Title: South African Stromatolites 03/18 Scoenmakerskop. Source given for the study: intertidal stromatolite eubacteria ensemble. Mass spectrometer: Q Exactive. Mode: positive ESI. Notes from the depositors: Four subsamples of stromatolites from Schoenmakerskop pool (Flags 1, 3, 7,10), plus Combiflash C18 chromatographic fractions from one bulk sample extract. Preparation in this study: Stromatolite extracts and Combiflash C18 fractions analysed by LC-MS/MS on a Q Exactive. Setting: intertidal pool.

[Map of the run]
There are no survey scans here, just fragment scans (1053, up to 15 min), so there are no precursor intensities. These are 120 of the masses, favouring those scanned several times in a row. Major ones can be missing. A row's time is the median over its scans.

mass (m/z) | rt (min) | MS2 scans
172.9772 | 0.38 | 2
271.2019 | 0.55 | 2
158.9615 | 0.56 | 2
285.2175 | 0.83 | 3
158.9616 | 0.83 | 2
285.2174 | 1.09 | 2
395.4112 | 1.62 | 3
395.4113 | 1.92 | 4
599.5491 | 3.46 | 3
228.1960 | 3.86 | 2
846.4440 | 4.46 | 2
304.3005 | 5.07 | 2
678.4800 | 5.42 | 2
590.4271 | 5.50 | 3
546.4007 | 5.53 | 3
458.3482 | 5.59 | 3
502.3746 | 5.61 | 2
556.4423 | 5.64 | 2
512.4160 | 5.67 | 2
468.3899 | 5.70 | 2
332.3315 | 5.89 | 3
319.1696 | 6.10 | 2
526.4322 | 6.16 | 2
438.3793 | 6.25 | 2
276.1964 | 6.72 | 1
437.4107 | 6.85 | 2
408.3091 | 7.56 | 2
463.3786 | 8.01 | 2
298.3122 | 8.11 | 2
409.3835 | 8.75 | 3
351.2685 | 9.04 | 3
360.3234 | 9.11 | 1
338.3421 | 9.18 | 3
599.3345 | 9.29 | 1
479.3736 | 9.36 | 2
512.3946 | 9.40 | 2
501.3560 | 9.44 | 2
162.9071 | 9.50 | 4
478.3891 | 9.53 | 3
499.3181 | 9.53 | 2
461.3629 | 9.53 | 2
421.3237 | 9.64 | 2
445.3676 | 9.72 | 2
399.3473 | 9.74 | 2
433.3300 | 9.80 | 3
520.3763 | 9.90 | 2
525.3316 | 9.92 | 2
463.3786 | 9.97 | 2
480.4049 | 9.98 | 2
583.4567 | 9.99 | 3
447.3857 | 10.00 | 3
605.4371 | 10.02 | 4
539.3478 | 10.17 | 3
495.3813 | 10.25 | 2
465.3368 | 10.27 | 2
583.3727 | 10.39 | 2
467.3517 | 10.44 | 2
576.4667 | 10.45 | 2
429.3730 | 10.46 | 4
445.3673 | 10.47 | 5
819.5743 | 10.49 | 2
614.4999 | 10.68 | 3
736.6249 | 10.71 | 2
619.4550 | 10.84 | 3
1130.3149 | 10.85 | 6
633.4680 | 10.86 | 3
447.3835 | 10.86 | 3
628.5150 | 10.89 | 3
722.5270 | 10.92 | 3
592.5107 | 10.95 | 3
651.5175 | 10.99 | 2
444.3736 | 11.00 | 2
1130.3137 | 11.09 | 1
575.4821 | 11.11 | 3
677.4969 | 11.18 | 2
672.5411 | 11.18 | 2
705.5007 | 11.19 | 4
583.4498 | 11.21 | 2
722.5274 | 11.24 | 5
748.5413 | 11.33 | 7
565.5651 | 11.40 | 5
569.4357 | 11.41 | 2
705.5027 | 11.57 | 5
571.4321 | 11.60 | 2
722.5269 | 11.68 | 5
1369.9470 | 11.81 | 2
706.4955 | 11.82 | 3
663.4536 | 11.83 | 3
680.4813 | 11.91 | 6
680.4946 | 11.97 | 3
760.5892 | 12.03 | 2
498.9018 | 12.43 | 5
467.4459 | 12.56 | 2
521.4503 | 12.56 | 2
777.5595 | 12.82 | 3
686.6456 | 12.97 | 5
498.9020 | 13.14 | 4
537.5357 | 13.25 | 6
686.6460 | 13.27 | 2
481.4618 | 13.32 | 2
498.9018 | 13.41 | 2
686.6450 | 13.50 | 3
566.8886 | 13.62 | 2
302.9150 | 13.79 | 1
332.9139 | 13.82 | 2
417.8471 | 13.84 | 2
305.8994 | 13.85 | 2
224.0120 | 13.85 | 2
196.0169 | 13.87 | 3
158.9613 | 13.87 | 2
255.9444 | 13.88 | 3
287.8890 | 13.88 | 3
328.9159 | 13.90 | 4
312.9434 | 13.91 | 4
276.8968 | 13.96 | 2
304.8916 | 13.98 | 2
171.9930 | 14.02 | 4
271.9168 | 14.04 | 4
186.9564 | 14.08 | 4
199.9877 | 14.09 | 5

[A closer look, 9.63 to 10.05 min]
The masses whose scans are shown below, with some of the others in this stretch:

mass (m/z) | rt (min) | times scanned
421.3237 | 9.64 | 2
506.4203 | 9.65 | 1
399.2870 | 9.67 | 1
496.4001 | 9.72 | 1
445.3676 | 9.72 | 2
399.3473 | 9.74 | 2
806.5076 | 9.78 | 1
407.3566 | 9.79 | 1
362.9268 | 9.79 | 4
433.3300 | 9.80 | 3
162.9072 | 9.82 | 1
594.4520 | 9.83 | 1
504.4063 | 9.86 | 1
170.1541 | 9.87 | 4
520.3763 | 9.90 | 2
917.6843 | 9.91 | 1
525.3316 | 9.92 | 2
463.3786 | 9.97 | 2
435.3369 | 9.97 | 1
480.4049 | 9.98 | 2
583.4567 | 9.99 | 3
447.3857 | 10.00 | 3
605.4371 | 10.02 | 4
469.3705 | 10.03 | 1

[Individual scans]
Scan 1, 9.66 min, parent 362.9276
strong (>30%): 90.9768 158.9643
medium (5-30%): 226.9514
Likely salt cluster ion.

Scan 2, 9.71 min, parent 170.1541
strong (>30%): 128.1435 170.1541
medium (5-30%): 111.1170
Assigned ions: 128.1435 C8H18N+, 111.1170 C8H15+. Ion C10H20NO+, likely [M+H]+ of C10H19NO; structure open.

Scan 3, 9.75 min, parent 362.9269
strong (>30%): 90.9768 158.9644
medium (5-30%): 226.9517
Likely salt cluster ion.

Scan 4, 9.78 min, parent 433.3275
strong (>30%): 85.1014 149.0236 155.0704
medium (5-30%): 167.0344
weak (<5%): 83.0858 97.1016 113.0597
Fragments with one fitting formula: 155.0704 C8H11O3+, 85.1014 C6H13+. Formula: undetermined. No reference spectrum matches.

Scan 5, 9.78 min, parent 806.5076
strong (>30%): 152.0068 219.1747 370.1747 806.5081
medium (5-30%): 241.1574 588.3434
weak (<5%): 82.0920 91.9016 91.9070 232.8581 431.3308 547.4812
Assigned product ions: 241.1574 C15H22NaO+, 219.1747 C15H23O+, 152.0068 C3H3N3NaO3+. [M+Na]+ of C48H69N3O6; best candidate, uncertain: Irganox 3114, CC(C)(C)c1cc(Cn2c(=O)n(Cc3cc(C(C)(C)C)c(O)c(C(C)(C)C)c3)c(=O)n(Cc3cc(C(C)(C)C)c(O)c(C(C)(C)C)c3)c2=O)cc(C(C)(C)C)c1O. Class: Benzene and substituted derivatives.
Chance of each structure for C48H69N3O6 [M+Na]+:
- Irganox 3114, CC(C)(C)c1cc(Cn2c(=O)n(Cc3cc(C(C)(C)C)c(O)c(C(C)(C)C)c3)c(=O)n(Cc3cc(C(C)(C)C)c(O)c(C(C)(C)C)c3)c2=O)cc(C(C)(C)C)c1O (0.68)
- something else (0.32)

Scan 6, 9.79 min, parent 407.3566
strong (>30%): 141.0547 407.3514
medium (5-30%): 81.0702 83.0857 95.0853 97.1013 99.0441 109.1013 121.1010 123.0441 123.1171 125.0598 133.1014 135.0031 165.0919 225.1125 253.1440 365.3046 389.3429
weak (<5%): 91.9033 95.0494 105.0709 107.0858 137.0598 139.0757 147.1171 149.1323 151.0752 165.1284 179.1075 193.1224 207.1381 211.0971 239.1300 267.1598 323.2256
Fragments with one fitting formula: 133.1014 C10H13+, 109.1013 C8H13+, 97.1013 C7H13+, 95.0853 C7H11+, 81.0702 C6H9+. Formula: undetermined. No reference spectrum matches.

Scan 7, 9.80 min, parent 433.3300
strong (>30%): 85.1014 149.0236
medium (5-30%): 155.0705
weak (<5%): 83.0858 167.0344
Fragment formulas: 155.0705 C8H11O3+, 149.0236 C8H5O3+, 85.1014 C6H13+. Ion C27H45O4+, likely [M+H]+ of C27H44O4; structure open.

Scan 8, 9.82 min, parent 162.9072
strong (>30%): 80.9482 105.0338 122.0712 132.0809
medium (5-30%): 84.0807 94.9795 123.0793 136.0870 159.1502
Formula: undetermined. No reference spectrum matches.

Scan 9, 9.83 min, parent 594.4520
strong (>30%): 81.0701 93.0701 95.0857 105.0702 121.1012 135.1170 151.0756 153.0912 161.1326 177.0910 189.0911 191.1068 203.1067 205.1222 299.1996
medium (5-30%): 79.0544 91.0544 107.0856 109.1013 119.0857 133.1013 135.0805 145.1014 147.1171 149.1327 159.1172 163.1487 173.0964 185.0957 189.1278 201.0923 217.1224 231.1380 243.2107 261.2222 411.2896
Fragment formulas: 191.1068 C12H15O2+, 189.0911 C12H13O2+, 177.0910 C11H13O2+, 153.0912 C9H13O2+, 151.0756 C9H11O2+, 93.0701 C7H9+. Ion formula probably C38H60NO4+.

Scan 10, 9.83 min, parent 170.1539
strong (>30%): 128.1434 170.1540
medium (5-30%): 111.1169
Fragments: 128.1434 C8H18N+, 111.1169 C8H15+. Ion C10H20NO+, likely [M+H]+ of C10H19NO; structure open.

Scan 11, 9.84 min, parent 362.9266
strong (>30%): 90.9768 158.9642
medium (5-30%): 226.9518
Likely salt cluster ion.

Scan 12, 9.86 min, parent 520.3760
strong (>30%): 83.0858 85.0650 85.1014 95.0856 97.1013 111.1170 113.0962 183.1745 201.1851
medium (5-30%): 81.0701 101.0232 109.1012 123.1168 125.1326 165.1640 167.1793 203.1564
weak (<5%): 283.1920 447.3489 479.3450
Ranked ion formulas (unconfirmed): C27H55NO6P+ 0.80. If right, neutral C27H54NO6P, [M+H]+. Under C27H55NO6P+: fragment formulas: 111.1170 C8H15+, 97.1013 C7H13+. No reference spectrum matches.

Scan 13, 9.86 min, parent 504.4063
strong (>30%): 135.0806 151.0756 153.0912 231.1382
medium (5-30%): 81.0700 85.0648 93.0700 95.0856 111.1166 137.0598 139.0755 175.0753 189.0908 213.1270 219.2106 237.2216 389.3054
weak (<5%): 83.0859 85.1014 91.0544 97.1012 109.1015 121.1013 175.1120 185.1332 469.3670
Assigned ions: 231.1382 C15H19O2+, 175.0753 C11H11O2+, 153.0912 C9H13O2+, 151.0756 C9H11O2+, 135.0806 C9H11O+, 81.0700 C6H9+. Ion C31H54NO4+, likely [M+NH4]+ of C31H50O4; structure open.

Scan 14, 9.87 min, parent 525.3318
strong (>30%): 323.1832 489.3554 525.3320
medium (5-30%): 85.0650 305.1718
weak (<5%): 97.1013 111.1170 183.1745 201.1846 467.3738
Ion formula probably C31H50KO4+. Another ion of the same compound would help confirm this. Much of the strong signal is not assigned to this ion.

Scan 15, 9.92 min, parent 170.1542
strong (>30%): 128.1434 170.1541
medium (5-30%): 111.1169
Precursor loses C2H2O to 128.1434. Fragments: 128.1434 C8H18N+, 111.1169 C8H15+. Ion C10H20NO+, likely [M+H]+ of C10H19NO; structure open.

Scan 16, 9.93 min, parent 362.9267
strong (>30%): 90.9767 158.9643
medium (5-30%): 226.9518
Likely salt cluster ion.

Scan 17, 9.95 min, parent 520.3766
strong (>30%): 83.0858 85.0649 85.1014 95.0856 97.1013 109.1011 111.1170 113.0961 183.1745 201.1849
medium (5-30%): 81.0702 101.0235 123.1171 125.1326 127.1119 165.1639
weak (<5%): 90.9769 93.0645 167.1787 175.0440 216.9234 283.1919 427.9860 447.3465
Ranked ion formulas (unconfirmed): C27H55NO6P+ 0.58; C34H50NO3+ 0.10. If right, neutral C27H54NO6P, [M+H]+. Under C27H55NO6P+: fragment formulas: 201.1849 C12H25O2+, 183.1745 C12H23O+, 111.1170 C8H15+, 97.1013 C7H13+. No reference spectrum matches.

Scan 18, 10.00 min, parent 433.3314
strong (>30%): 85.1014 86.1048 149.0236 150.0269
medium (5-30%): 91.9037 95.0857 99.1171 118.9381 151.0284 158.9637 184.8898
Fragments: 149.0236 C8H5O3+, 99.1171 C7H15+, 95.0857 C7H11+, 85.1014 C6H13+. The ion is C27H45O4+. Class: Benzene and substituted derivatives.
Chance of each structure for C27H44O4 [M+H]+:
- 2-O-decyl 1-O-nonyl benzene-1,2-dicarboxylate, CCCCCCCCCCOC(=O)c1ccccc1C(=O)OCCCCCCCCC (0.09)
- CC(CCCOC(=O)c1ccccc1C(=O)OCCC(C)CC(C)(C)C)CC(C)(C)C (in silico) (0.04)
- something else (0.87)

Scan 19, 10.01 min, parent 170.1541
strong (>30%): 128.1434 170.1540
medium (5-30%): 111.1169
Precursor loses C2H2O to 128.1434. Assigned ions: 128.1434 C8H18N+, 111.1169 C8H15+. Ion C10H20NO+, likely [M+H]+ of C10H19NO; structure open.

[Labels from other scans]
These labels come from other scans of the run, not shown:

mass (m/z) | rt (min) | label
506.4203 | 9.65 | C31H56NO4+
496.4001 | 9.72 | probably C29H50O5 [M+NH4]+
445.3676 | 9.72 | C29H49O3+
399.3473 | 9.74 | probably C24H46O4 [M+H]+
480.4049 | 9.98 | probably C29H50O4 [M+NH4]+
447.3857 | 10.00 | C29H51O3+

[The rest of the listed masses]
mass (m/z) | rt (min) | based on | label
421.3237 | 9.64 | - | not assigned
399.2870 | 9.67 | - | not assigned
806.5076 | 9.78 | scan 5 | tentatively Irganox 3114, C48H69N3O6 [M+Na]+, usually a lab contaminant
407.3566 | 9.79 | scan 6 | not assigned
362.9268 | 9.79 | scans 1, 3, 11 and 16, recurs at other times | probably a salt cluster ion (perhaps background, or a peak's tail)
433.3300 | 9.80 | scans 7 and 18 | probably C27H44O4 [M+H]+
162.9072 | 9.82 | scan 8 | not assigned
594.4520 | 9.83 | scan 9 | tentatively C38H60NO4+
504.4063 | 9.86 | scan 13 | probably C31H50O4 [M+NH4]+
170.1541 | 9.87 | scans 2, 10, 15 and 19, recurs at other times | probably C10H19NO [M+H]+ (perhaps background, or a peak's tail)
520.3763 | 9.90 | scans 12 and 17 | not assigned
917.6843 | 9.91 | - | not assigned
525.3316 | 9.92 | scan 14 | tentatively C31H50KO4+ (the spectrum may be mixed)
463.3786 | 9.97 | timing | probably [M+H]+ of the molecule that gives 480.4049 (C29H50O4)
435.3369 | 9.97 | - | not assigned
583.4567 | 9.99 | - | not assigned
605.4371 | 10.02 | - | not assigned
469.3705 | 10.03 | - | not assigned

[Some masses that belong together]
- At 9.98 min, 2 masses probably come from one molecule, C29H50O4: 480.4049 [M+NH4]+ and 463.3786 [M+H]+.